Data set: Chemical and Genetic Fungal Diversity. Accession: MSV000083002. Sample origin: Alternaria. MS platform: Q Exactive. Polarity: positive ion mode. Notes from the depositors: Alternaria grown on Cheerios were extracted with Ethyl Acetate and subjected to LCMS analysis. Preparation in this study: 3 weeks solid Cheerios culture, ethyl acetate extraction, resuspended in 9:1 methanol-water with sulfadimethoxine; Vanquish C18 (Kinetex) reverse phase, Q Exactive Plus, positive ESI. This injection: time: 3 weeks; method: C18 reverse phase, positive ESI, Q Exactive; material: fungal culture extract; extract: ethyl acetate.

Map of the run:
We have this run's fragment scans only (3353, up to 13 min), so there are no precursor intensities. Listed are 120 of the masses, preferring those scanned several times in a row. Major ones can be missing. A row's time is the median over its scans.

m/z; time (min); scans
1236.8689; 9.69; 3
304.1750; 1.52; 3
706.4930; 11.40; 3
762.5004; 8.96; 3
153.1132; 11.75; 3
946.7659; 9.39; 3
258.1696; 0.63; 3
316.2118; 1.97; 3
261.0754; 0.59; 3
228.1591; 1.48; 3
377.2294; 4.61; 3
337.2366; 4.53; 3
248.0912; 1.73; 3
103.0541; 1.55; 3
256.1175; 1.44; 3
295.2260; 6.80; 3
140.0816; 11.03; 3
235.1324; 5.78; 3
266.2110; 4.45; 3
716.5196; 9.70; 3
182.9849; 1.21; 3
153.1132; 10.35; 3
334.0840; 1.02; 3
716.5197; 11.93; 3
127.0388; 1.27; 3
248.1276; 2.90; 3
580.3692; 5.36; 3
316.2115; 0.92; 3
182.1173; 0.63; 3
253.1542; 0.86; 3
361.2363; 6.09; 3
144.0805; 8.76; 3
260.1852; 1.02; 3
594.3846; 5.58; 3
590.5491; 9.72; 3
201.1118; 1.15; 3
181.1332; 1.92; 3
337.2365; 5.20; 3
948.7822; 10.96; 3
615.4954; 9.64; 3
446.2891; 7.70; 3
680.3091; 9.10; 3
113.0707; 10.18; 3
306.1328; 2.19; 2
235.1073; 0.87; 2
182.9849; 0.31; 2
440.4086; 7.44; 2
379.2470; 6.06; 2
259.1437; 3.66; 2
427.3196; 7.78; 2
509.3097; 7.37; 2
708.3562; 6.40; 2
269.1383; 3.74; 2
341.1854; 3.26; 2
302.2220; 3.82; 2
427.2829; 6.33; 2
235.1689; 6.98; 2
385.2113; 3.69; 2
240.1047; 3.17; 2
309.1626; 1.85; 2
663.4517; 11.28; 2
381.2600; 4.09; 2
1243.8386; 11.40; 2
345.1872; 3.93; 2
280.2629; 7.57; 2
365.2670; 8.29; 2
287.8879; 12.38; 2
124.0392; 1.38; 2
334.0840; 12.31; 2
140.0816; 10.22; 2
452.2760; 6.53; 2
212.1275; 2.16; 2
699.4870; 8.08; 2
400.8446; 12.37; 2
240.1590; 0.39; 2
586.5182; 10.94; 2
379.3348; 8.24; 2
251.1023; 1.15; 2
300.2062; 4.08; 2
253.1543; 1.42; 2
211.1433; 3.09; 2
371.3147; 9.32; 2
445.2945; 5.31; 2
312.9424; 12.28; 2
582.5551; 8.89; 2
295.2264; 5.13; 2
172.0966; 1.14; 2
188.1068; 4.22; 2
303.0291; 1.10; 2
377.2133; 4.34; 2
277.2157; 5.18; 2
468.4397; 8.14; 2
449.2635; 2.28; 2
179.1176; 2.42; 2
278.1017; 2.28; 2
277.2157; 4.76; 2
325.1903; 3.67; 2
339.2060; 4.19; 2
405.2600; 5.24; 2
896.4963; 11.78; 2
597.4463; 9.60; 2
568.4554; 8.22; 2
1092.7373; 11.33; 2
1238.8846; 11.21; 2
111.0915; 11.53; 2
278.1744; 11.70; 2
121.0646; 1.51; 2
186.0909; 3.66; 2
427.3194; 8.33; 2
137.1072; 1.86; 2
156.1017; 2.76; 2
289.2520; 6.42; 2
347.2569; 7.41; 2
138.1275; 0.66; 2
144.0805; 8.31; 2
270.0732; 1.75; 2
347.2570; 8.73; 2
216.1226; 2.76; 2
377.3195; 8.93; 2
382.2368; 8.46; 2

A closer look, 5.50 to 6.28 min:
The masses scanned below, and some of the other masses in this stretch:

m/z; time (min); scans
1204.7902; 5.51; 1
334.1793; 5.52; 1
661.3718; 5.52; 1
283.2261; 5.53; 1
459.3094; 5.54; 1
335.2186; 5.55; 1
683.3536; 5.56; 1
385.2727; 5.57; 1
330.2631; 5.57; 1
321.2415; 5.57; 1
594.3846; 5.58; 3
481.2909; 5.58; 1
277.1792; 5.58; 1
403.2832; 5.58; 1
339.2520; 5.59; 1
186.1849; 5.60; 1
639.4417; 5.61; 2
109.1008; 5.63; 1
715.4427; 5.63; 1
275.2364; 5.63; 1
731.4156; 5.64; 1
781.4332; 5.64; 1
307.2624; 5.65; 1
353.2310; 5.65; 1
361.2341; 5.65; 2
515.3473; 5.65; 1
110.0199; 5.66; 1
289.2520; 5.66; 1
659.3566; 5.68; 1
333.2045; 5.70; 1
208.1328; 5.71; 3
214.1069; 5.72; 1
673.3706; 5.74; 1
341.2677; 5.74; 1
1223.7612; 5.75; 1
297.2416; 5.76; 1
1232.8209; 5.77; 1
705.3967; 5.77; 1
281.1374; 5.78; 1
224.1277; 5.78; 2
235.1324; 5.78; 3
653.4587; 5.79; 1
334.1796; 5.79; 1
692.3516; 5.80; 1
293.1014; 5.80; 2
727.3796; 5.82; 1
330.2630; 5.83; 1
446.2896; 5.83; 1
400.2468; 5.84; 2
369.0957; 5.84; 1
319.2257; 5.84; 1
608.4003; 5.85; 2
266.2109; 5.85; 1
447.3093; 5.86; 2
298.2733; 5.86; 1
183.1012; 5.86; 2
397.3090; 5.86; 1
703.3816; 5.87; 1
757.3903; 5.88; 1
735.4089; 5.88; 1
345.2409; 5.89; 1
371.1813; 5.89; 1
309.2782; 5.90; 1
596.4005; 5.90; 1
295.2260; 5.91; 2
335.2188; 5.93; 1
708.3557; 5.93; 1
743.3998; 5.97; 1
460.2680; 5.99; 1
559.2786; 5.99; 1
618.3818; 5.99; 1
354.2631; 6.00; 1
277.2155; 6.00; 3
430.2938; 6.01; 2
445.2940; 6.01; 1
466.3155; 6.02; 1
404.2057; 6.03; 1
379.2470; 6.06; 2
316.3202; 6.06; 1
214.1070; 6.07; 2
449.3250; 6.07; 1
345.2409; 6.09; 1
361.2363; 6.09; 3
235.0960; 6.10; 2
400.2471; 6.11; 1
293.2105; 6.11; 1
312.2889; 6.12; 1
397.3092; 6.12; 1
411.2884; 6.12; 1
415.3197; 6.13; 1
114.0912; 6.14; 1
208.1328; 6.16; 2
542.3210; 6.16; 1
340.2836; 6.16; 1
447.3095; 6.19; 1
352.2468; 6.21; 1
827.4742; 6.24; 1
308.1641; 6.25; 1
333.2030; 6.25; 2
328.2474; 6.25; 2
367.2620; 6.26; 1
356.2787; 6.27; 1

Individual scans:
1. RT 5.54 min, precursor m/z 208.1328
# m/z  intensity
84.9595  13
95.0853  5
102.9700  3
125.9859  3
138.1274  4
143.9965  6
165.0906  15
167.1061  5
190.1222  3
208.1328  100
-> Ion formula C12H18NO2+; adduct and structure open. Another ion of the same compound would help confirm this.

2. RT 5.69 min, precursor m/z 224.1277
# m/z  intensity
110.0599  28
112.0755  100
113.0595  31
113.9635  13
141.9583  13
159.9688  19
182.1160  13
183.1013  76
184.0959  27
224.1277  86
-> Ion formula C12H18NO3+; adduct and structure open.

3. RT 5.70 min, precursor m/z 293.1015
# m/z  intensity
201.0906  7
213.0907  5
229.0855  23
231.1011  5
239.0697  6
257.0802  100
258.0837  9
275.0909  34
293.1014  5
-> Formula C15H16O6, ion [M+H]+. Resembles Altenuene (COc1cc(O)c2c(c1)C1=CC(O)C(O)CC1(C)OC2=O) but not peak for peak; possibly an isomer.

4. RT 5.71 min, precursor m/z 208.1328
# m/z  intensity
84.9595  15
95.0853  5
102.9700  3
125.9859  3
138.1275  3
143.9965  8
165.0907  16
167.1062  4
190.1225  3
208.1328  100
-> Ion formula C12H18NO2+; adduct and structure open. Another ion of the same compound would help confirm this.

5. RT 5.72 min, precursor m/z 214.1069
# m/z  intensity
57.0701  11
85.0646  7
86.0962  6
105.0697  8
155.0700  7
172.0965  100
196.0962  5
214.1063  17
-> Ion formula C10H16NO4+; adduct and structure open.

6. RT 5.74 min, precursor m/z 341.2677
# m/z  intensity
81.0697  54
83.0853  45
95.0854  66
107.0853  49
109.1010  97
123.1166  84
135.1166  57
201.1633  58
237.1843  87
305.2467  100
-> Ion formula C20H37O4+; adduct and structure open.

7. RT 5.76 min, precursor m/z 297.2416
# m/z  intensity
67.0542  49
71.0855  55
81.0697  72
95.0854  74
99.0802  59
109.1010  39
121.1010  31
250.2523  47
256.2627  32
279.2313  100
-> Precursor ion composition C18H33O3+; no structure assigned.

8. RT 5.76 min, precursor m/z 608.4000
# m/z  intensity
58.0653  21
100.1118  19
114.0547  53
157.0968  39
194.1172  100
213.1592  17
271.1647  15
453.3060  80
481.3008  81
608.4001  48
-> Ion formula C31H54N5O7+; adduct and structure open. Likely class: Peptidomimetics.

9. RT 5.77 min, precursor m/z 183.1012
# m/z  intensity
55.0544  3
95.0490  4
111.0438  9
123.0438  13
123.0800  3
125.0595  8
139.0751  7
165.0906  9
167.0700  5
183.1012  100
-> C10H15O3+; most likely C10H14O3 as [M+H]+. No structure assigned.

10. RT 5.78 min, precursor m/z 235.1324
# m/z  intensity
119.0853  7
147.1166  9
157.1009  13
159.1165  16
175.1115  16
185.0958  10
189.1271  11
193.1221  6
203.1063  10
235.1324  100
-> Ion formula C14H19O3+; adduct and structure open.

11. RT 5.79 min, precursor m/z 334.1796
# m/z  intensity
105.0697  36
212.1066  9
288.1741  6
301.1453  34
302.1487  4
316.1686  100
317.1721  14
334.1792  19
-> C22H24NO2+; most likely C22H23NO2 as [M+H]+. No structure assigned.

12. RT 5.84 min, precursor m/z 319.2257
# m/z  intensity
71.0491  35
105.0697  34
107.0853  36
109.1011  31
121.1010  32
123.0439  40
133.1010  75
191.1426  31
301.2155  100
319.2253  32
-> Ion formula C20H31O3+; adduct and structure open.

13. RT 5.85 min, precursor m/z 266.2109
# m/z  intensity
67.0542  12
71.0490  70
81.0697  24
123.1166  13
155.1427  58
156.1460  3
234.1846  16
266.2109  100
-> Ion formula C16H28NO2+; adduct and structure open.

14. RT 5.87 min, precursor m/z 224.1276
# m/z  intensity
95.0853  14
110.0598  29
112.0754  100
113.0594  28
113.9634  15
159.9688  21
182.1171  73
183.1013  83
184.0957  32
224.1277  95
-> Ion formula C12H18NO3+; adduct and structure open.

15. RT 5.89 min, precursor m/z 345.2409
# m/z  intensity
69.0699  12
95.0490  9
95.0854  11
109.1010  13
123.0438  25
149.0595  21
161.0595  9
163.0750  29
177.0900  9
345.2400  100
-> Best ion formula, uncertain: C22H33O3+.

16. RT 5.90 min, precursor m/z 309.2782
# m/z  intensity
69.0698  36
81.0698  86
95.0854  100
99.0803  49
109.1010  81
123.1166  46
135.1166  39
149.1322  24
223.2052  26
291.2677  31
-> Ion formula C20H37O2+; adduct and structure open.

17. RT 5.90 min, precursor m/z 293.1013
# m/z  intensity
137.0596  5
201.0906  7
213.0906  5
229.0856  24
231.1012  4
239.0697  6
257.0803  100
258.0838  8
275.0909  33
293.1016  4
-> Level 3: C15H16O6 | [M+H]+ | Altenuene or isomer | COc1cc(O)c2c(c1)C1=CC(O)C(O)CC1(C)OC2=O

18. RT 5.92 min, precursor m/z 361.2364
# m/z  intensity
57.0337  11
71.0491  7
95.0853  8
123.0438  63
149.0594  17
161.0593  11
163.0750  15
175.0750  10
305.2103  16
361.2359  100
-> Ion formula C22H33O4+; adduct and structure open.

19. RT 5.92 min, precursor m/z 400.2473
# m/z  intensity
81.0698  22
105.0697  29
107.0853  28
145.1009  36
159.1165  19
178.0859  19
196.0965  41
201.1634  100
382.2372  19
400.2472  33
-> Level 3: C24H33NO4 | [M+H]+ | Altersetin or isomer | CC=CC=CC1C=CC2CC(C)CCC2C1(C)C(O)=C1C(=O)C(C(C)O)N=C1O Alternative with the same formula: CC=CC=CC1C=CC2CC(C)CCC2C1(C)C(=O)c1c(O)[nH]c(C(C)O)c1O.

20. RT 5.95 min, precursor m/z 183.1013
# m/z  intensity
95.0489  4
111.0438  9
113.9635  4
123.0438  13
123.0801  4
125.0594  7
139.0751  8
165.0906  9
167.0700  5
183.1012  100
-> C10H15O3+; most likely C10H14O3 as [M+H]+. No structure assigned.

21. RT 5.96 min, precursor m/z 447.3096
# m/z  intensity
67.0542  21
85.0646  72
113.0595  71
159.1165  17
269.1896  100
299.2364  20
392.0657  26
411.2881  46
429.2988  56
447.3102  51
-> Ion formula C27H43O5+; adduct and structure open. Likely class: Steroids and steroid derivatives.

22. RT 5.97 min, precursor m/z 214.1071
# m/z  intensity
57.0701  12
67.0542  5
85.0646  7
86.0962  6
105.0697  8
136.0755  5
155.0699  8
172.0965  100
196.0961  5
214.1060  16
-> Ion formula C10H16NO4+; adduct and structure open.

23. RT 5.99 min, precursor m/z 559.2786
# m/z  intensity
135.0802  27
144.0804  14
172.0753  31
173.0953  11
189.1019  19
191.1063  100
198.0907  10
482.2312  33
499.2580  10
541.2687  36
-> Best ion formula, uncertain: C33H39N2O6+.

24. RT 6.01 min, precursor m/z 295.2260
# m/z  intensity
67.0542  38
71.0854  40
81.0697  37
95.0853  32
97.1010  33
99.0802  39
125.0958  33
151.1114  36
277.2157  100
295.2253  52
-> Ion formula C18H31O3+; adduct and structure open.

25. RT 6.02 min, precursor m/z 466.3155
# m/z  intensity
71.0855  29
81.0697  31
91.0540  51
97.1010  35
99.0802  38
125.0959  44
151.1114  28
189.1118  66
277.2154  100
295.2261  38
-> Best ion formula, uncertain: C26H44NO6+.

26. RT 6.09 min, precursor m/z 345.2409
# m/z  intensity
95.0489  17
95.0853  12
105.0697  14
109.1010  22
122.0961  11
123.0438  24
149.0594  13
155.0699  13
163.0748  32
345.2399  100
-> Best ion formula, uncertain: C22H33O3+.

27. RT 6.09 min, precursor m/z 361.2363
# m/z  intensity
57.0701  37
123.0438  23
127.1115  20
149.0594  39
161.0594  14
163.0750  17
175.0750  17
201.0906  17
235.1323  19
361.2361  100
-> Ion formula C22H33O4+; adduct and structure open.

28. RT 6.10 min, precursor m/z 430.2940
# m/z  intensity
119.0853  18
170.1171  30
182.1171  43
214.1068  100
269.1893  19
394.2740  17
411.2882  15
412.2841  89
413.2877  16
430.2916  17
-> [M+H]+ of C26H39NO4; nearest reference CCC(C)c1c(O)c(C(=O)C2C3C(C)CC(C)CC3C=CC2C2(C)OC2C)c(O)n1C, or a close isomer.

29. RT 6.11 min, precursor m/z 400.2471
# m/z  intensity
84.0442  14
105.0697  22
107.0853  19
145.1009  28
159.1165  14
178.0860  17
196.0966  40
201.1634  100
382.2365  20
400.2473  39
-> Neutral formula C24H33NO4 ([M+H]+); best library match Altersetin, SMILES CC=CC=CC1C=CC2CC(C)CCC2C1(C)C(O)=C1C(=O)C(C(C)O)N=C1O. The isomer CC=CC=CC1C=CC2CC(C)CCC2C1(C)C(=O)c1c(O)[nH]c(C(C)O)c1O fits about as well.

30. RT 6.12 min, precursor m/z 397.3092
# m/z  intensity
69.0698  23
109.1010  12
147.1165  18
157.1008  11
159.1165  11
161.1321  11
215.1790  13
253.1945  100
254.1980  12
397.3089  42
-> Ion formula C27H41O2+; adduct and structure open.

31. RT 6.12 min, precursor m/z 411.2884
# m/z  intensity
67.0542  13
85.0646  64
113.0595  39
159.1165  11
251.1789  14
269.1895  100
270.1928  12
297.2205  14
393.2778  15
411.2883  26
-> Ion formula C27H39O3+; adduct and structure open.

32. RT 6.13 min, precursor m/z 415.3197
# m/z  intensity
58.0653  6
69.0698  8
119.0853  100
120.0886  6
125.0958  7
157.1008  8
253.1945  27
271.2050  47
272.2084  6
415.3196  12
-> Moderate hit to diosgenin, C1C=C2CC(O)CCC2(C)C2CCC3(C)C(CC4OC5(CCC(C)CO5)C(C)C43)C12; C27H42O3 as [M+H]+. The formula is firmer than the structure.

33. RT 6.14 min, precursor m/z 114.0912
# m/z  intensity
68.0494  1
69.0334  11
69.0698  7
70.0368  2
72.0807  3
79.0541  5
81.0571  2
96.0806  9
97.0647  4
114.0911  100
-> Ion formula C6H12NO+; adduct and structure open.

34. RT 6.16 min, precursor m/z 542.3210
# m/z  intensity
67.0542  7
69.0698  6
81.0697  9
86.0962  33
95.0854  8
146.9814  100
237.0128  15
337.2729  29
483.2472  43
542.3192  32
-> C26H50NNaO7P+; most likely C26H50NO7P as [M+Na]+. No structure assigned.

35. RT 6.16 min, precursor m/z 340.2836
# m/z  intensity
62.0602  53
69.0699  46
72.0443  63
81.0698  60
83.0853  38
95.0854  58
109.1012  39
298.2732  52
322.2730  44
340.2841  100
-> C20H38NO3+; most likely C20H37NO3 as [M+H]+. No structure assigned.

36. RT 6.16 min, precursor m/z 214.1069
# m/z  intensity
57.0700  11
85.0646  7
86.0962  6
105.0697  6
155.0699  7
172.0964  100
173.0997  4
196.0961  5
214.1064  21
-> Ion formula C10H16NO4+; adduct and structure open.

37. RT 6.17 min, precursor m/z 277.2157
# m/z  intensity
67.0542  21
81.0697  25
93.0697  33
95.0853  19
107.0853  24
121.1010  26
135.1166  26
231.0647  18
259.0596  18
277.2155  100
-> Ion formula C18H29O2+; adduct and structure open. Possibly formed in the source.

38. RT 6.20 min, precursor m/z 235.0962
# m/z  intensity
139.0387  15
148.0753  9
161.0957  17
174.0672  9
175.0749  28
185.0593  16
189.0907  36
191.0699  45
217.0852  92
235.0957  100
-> C13H15O4+; most likely C13H14O4 as [M+H]+. No structure assigned.

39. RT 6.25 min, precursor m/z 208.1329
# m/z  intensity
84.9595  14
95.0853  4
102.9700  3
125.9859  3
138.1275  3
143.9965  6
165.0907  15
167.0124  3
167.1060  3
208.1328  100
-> Ion formula C12H18NO2+; adduct and structure open. Another ion of the same compound would help confirm this.

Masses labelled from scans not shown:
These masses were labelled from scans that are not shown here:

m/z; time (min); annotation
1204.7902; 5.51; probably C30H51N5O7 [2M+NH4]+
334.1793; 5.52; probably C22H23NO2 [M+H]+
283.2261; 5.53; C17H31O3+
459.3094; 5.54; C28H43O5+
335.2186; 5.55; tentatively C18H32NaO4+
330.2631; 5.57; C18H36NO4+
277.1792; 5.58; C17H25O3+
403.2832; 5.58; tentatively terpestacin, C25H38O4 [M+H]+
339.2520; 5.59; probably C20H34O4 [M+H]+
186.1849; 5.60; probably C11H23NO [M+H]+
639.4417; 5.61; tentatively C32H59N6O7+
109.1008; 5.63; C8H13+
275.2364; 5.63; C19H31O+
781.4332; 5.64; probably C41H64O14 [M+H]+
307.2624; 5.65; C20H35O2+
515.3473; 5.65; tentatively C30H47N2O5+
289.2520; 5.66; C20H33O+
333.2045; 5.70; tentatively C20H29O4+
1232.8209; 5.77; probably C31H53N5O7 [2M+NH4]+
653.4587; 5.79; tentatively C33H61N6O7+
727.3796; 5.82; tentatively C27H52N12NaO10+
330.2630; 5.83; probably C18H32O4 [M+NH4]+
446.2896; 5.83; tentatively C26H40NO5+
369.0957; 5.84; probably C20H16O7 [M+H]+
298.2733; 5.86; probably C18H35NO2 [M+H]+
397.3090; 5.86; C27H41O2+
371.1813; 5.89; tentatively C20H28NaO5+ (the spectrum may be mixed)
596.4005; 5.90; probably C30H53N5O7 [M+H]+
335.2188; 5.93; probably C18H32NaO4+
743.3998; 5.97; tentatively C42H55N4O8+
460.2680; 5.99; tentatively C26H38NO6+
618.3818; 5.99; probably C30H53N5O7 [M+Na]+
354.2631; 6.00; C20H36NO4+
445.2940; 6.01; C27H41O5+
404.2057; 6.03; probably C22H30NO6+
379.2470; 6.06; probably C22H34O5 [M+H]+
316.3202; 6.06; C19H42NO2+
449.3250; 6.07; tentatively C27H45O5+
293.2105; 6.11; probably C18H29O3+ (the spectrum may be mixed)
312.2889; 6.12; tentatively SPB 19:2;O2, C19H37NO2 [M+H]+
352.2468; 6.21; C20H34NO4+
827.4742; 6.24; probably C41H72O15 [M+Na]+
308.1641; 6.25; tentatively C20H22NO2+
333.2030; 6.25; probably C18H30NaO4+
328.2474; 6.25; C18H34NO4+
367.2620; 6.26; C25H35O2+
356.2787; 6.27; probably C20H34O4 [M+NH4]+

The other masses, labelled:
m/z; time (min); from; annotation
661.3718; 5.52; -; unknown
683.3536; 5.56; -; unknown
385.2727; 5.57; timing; probably [M+H-H2O]+ of the molecule that gives 403.2832 (tentatively terpestacin)
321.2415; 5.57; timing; probably [M+H-H2O]+ of the molecule that gives 339.2520 (C20H34O4)
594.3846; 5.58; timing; probably [M+H]+ of the molecule that gives 1204.7902 (C30H51N5O7)
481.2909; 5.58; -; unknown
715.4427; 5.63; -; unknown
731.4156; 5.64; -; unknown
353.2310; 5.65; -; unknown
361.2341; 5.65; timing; probably [M+Na]+ of the molecule that gives 339.2520 (C20H34O4)
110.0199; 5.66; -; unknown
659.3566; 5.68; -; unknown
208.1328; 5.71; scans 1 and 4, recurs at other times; probably C12H18NO2+ (perhaps background, or a peak's tail)
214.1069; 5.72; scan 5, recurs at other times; C10H16NO4+ (perhaps background, or a peak's tail)
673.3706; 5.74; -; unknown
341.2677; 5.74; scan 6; C20H37O4+
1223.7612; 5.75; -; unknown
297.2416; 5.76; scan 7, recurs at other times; C18H33O3+ (perhaps background, or a peak's tail)
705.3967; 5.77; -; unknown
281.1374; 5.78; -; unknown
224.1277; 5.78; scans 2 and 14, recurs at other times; C12H18NO3+ (perhaps background, or a peak's tail)
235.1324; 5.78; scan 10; C14H19O3+
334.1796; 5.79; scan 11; probably C22H23NO2 [M+H]+
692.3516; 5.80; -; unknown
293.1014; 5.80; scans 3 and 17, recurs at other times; tentatively Altenuene or an isomer, C15H16O6 [M+H]+ (perhaps background, or a peak's tail)
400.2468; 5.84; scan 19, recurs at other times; tentatively Altersetin or an isomer, C24H33NO4 [M+H]+ (perhaps background, or a peak's tail)
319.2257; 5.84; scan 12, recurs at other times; C20H31O3+ (perhaps background, or a peak's tail)
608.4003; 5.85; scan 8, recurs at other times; C31H54N5O7+ (perhaps background, or a peak's tail)
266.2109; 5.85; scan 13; C16H28NO2+
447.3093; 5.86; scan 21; C27H43O5+
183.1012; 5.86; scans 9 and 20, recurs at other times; probably C10H14O3 [M+H]+ (perhaps background, or a peak's tail)
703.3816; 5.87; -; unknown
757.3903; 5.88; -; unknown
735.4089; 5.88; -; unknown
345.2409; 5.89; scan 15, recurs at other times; tentatively C22H33O3+ (perhaps background, or a peak's tail)
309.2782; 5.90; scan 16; C20H37O2+
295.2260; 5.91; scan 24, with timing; probably [M+H-H2O]+ of the molecule that gives 330.2630 (C18H32O4)
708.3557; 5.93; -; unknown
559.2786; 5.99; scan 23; tentatively C33H39N2O6+
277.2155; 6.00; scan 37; C18H29O2+
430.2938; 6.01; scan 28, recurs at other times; tentatively CCC(C)c1c(O)c(C(=O)C2C3C(C)CC(C)CC3C=CC2C2(C)OC2C)c(O)n1C or an isomer, C26H39NO4 [M+H]+ (perhaps background, or a peak's tail)
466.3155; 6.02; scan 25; tentatively C26H44NO6+
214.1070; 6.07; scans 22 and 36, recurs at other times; C10H16NO4+ (perhaps background, or a peak's tail)
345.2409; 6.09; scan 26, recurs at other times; tentatively C22H33O3+ (perhaps background, or a peak's tail)
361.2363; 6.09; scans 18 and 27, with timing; probably [M+H-H2O]+ of the molecule that gives 379.2470 (C22H34O5)
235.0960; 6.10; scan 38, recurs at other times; probably C13H14O4 [M+H]+ (perhaps background, or a peak's tail)
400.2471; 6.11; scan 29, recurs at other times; putatively Altersetin or an isomer, C24H33NO4 [M+H]+ (perhaps background, or a peak's tail)
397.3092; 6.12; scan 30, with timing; probably [M+H-H2O]+ of the molecule that gives 415.3197 (tentatively diosgenin or an isomer)
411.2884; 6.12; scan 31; C27H39O3+
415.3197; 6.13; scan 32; tentatively diosgenin or an isomer, C27H42O3 [M+H]+
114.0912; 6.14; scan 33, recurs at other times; C6H12NO+ (perhaps background, or a peak's tail)
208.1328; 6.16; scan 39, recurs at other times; probably C12H18NO2+ (perhaps background, or a peak's tail)
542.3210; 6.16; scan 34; probably C26H50NO7P [M+Na]+
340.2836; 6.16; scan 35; probably C20H37NO3 [M+H]+
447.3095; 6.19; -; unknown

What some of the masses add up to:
- At 5.51 min, 2 masses probably come from one molecule, C30H51N5O7: 1204.7902 [2M+NH4]+ and 594.3846 [M+H]+.
- At 5.58 min, 2 masses probably come from one molecule, tentatively terpestacin (C25H38O4): 403.2832 [M+H]+ and 385.2727 [M+H-H2O]+.
- At 5.59 min, 3 masses probably come from one molecule, C20H34O4: 339.2520 [M+H]+, 361.2341 [M+Na]+ and 321.2415 [M+H-H2O]+.
- At 5.83 min, 2 masses probably come from one molecule, C18H32O4: 330.2630 [M+NH4]+ and 295.2260 [M+H-H2O]+.
- At 6.06 min, 2 masses probably come from one molecule, C22H34O5: 379.2470 [M+H]+ and 361.2363 [M+H-H2O]+.
- At 6.13 min, 2 masses probably come from one molecule, tentatively diosgenin or an isomer (C27H42O3): 415.3197 [M+H]+ and 397.3092 [M+H-H2O]+.